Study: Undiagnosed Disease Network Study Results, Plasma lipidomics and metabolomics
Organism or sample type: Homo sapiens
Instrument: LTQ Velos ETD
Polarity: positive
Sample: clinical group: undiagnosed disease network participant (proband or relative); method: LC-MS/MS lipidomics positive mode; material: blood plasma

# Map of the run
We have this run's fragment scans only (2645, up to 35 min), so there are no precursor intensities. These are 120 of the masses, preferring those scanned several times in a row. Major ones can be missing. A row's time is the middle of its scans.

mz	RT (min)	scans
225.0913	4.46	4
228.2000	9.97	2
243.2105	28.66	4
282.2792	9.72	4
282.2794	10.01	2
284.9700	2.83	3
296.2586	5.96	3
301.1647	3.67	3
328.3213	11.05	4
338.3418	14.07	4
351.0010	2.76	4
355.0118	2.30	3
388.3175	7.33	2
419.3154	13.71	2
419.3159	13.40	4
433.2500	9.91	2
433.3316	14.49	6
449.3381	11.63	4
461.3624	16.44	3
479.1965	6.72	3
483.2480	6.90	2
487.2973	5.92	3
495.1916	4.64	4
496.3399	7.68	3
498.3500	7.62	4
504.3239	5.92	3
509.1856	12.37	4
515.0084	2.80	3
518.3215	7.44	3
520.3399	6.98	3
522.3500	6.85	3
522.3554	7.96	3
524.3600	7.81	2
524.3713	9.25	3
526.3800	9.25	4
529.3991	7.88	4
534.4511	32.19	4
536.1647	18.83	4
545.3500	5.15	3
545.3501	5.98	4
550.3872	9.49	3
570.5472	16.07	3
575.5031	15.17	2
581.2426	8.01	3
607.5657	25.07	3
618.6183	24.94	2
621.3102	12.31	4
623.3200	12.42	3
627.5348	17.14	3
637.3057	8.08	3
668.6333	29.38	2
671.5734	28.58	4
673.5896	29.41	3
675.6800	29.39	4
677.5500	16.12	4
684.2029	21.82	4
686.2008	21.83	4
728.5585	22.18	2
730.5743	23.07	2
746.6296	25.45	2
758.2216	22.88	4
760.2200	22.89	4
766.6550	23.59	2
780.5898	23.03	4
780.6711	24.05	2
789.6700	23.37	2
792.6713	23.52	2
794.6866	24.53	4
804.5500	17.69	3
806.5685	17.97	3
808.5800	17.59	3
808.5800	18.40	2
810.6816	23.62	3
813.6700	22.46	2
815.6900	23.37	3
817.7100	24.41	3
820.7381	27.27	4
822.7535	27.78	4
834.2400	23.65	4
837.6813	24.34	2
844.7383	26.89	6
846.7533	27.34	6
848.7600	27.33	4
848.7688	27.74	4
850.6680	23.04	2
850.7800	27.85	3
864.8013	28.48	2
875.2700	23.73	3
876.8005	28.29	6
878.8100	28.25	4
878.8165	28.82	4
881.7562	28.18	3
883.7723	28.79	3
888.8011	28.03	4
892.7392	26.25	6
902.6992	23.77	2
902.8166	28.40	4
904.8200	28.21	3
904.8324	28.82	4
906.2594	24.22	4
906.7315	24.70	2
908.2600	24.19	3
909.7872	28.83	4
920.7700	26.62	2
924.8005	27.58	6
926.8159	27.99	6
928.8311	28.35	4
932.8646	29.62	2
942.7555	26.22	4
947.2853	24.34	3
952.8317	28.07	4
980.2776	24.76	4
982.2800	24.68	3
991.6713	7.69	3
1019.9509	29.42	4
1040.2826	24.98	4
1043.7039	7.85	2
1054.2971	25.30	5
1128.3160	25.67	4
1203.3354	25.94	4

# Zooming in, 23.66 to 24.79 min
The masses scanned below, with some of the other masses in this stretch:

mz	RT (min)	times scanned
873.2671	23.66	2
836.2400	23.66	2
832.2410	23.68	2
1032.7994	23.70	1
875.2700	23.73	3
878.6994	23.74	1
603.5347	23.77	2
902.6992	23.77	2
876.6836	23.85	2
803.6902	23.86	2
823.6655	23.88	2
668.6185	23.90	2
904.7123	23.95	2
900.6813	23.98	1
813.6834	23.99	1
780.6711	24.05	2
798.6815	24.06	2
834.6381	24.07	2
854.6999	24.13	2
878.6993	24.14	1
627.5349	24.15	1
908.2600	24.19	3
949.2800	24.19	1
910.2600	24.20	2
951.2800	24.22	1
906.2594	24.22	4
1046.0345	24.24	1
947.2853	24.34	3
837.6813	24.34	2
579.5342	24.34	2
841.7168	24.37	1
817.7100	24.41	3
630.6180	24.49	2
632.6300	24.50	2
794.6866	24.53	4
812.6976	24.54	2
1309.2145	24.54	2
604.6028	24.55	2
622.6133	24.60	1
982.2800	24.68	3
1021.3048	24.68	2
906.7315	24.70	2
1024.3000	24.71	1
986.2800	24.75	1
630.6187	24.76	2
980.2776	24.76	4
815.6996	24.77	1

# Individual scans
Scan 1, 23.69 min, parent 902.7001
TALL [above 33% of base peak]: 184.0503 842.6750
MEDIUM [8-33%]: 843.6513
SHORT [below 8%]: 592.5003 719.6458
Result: Probably PC O-46:7, C54H96NO7P, as [M+H]+. A better scan would help confirm this. Estimated probability 0.71.
Fragment ions: 719.6458: C46H88O3P+; 843.6513: C51H90NO6P+•

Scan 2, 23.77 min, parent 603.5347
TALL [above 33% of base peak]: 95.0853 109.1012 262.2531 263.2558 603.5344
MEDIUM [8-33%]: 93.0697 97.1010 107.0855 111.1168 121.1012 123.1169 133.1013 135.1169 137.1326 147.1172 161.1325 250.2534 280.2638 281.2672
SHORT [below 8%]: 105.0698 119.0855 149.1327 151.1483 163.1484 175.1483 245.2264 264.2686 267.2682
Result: Best ion formula, uncertain: C39H71O4+. A better scan would help confirm this. Estimated probability 0.72.
Fragment ions: 93.0697: C7H9+; 95.0853: C7H11+; 97.1010: C7H13+; 105.0698: C8H9+; 107.0855: C8H11+; 109.1012: C8H13+; 111.1168: C8H15+; 119.0855: C9H11+; 121.1012: C9H13+; 123.1169: C9H15+; 133.1013: C10H13+; 135.1169: C10H15+; 137.1326: C10H17+; 147.1172: C11H15+; 149.1327: C11H17+; 151.1483: C11H19+; 161.1325: C12H17+; 163.1484: C12H19+; 175.1483: C13H19+; 245.2264: C18H29+; 267.2682: C18H35O+; 603.5344: C39H71O4+ (precursor)

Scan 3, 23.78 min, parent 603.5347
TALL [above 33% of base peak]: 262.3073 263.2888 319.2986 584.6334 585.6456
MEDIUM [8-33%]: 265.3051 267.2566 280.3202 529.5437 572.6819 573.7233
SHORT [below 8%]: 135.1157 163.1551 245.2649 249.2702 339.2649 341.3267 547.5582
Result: Best ion formula, uncertain: C39H71O4+.

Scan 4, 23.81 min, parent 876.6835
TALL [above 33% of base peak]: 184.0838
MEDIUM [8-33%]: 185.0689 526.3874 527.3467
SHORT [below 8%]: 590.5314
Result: Best ion formula, uncertain: C52H95NO7P+. A better scan would help confirm this. Some main peaks are unassigned, so the spectrum may be mixed.

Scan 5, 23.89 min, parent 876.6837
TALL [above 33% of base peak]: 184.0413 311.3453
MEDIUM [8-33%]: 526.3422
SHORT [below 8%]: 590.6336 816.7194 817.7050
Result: Best ion formula, uncertain: C52H95NO7P+. A better scan would help confirm this. Some main peaks are unassigned, so the spectrum may be mixed.

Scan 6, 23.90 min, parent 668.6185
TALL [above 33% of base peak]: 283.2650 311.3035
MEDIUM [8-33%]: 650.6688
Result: Best ion formula, uncertain: C41H82NO5+.

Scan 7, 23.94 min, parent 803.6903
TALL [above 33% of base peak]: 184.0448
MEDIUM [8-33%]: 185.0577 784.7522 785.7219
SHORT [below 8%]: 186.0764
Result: Best ion formula, uncertain: C46H94N2O6P+. What was isolated is the M+2 isotope of that ion.

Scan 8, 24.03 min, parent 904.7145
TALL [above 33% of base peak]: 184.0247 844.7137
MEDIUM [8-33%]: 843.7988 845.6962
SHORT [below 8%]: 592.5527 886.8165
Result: Best ion formula, uncertain: C54H99NO7P+. A better scan would help confirm this.

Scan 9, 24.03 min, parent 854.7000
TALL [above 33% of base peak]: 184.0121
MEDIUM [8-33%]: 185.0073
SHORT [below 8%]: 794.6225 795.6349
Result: Best ion formula, uncertain: C50H97NO7P+. A better scan would help confirm this.

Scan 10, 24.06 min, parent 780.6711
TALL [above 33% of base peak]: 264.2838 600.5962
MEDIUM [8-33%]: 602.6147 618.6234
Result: Ion formula C47H90NO7+; adduct and structure open. This ion alone may not settle the call.

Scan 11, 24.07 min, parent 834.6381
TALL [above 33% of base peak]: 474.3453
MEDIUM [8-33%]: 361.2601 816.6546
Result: Ion formula C49H89NO7P+; adduct and structure open. Estimated probability 0.91. Class: Glycerophospholipids. A better scan would help confirm this.

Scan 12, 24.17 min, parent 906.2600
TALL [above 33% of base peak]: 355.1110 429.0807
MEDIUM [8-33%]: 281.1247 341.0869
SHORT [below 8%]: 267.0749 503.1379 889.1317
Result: Reads as siloxane background ion. A better scan would help confirm this. Estimated probability 0.93.

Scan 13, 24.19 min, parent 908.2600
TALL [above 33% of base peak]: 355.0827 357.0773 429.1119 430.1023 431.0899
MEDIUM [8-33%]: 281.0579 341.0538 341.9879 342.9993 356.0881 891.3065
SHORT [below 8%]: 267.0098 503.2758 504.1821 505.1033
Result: Reads as siloxane background ion. A better scan would help confirm this. Estimated probability 0.93.

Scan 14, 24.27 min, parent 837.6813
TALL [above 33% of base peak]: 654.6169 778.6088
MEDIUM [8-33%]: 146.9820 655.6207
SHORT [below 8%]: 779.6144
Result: Probably SM 42:1;O2, C47H95N2O6P, as [M+Na]+. Estimated probability 0.82.
Fragment ions: 146.9820: C2H5NaO4P+; 778.6088: C44H86NNaO6P+ loss of C3H9N

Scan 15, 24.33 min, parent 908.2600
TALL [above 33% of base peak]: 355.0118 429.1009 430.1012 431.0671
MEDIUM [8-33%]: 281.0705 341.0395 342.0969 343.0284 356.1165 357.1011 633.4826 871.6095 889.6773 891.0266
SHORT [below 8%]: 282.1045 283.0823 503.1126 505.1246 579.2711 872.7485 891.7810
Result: Reads as siloxane background ion. A better scan would help confirm this. Estimated probability 0.93.

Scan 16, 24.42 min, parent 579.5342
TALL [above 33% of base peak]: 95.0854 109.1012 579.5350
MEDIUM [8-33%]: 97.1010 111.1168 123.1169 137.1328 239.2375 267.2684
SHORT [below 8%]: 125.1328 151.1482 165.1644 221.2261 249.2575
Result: Best ion formula, uncertain: C37H71O4+.
Fragment ions: 95.0854: C7H11+; 97.1010: C7H13+; 109.1012: C8H13+; 111.1168: C8H15+; 123.1169: C9H15+; 125.1328: C9H17+; 137.1328: C10H17+; 151.1482: C11H19+; 165.1644: C12H21+; 221.2261: C16H29+; 239.2375: C16H31O+; 249.2575: C18H33+; 267.2684: C18H35O+; 579.5350: C37H71O4+ (precursor)

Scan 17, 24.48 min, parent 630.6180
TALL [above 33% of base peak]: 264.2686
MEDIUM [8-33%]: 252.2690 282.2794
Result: Tentatively the lipid Cer 42:2;O2 (C42H81NO3, [M+H-H2O]+). Estimated probability 0.67.
Fragment ions: 252.2690: C17H34N+; 264.2686: C18H34N+; 282.2794: C18H36NO+

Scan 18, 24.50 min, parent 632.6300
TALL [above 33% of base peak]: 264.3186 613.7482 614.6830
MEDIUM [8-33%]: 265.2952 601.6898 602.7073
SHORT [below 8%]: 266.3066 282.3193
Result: Reads as inorganic or metal-containing ion. A better scan would help confirm this. Estimated probability 0.78.

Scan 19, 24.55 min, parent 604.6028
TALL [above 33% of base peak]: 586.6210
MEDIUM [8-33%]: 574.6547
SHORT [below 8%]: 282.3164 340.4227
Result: Best ion formula, uncertain: C40H78NO2+. A better scan would help confirm this. Some main peaks are unassigned, so the spectrum may be mixed.

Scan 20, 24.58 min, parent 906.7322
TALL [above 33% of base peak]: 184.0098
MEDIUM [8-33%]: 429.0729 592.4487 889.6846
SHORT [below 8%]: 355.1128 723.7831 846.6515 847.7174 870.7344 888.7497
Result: Best ion formula, uncertain: C54H101NO7P+. A better scan would help confirm this.

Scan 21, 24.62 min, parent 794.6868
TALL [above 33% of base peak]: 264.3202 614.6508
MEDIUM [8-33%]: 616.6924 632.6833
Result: Ion formula C48H92NO7+; adduct and structure open. A better scan would help confirm this. Some main peaks are unassigned, so the spectrum may be mixed.

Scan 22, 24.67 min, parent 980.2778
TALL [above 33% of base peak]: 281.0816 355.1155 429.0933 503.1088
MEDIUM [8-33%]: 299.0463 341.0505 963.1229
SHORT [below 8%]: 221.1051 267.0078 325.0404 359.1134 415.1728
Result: Reads as siloxane background ion. A better scan would help confirm this. Estimated probability 0.93.

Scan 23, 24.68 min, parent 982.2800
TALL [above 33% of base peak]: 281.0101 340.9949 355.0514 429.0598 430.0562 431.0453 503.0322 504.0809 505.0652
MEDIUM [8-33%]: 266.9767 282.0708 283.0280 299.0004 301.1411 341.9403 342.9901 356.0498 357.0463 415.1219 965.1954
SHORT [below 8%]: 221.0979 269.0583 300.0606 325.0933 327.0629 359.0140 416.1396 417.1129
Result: Best ion formula, uncertain: C43H52NO25+. A better scan would help confirm this. Estimated probability 0.75.
Fragment ions: 325.0933: C15H17O8+; 355.0514: C11H15O13+; 357.0463: C14H13O11+; 415.1219: C18H23O11+; 416.1396: C14H26NO13+; 417.1129: C28H17O4+; 429.0598: C24H13O8+; 430.0562: C23H12NO8+; 431.0453: C16H15O14+

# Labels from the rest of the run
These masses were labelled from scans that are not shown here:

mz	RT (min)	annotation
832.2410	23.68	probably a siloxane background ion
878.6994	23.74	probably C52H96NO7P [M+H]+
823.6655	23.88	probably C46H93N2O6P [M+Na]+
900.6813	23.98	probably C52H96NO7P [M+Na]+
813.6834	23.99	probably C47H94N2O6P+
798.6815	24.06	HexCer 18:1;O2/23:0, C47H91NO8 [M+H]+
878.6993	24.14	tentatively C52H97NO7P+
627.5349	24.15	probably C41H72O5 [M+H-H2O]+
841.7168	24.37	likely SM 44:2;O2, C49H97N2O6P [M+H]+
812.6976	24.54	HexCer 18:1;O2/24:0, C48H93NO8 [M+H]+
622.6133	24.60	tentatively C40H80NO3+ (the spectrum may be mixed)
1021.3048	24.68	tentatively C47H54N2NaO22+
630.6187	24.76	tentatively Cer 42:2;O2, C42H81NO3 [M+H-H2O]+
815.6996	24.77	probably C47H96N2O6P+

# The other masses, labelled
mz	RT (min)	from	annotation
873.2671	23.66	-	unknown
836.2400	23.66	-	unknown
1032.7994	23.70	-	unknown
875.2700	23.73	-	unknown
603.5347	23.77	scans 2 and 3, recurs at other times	tentatively C39H71O4+ (perhaps background, or a peak's tail)
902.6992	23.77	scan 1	likely PC O-46:7, C54H96NO7P [M+H]+
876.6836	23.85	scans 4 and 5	tentatively C52H95NO7P+ (the spectrum may be mixed)
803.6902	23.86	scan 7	perhaps an isotope peak of C46H94N2O6P+
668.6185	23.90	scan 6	tentatively C41H82NO5+
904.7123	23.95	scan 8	tentatively C54H99NO7P+
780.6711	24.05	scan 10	probably C47H90NO7+
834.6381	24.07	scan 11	probably C49H89NO7P+
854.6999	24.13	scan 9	tentatively C50H97NO7P+
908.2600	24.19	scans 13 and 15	probably a siloxane background ion
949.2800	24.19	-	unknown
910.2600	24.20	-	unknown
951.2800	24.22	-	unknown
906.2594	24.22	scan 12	probably a siloxane background ion
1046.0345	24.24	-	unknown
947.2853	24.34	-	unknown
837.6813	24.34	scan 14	likely SM 42:1;O2, C47H95N2O6P [M+Na]+
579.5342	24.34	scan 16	tentatively C37H71O4+
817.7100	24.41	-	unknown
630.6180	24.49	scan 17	tentatively Cer 42:2;O2, C42H81NO3 [M+H-H2O]+
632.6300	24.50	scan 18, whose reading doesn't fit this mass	unknown
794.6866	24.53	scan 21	probably C48H92NO7+ (the spectrum may be mixed)
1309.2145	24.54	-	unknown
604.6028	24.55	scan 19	tentatively C40H78NO2+ (the spectrum may be mixed)
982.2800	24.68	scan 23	tentatively C43H52NO25+
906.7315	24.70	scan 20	tentatively C54H101NO7P+
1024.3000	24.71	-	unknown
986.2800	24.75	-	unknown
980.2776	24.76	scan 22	probably a siloxane background ion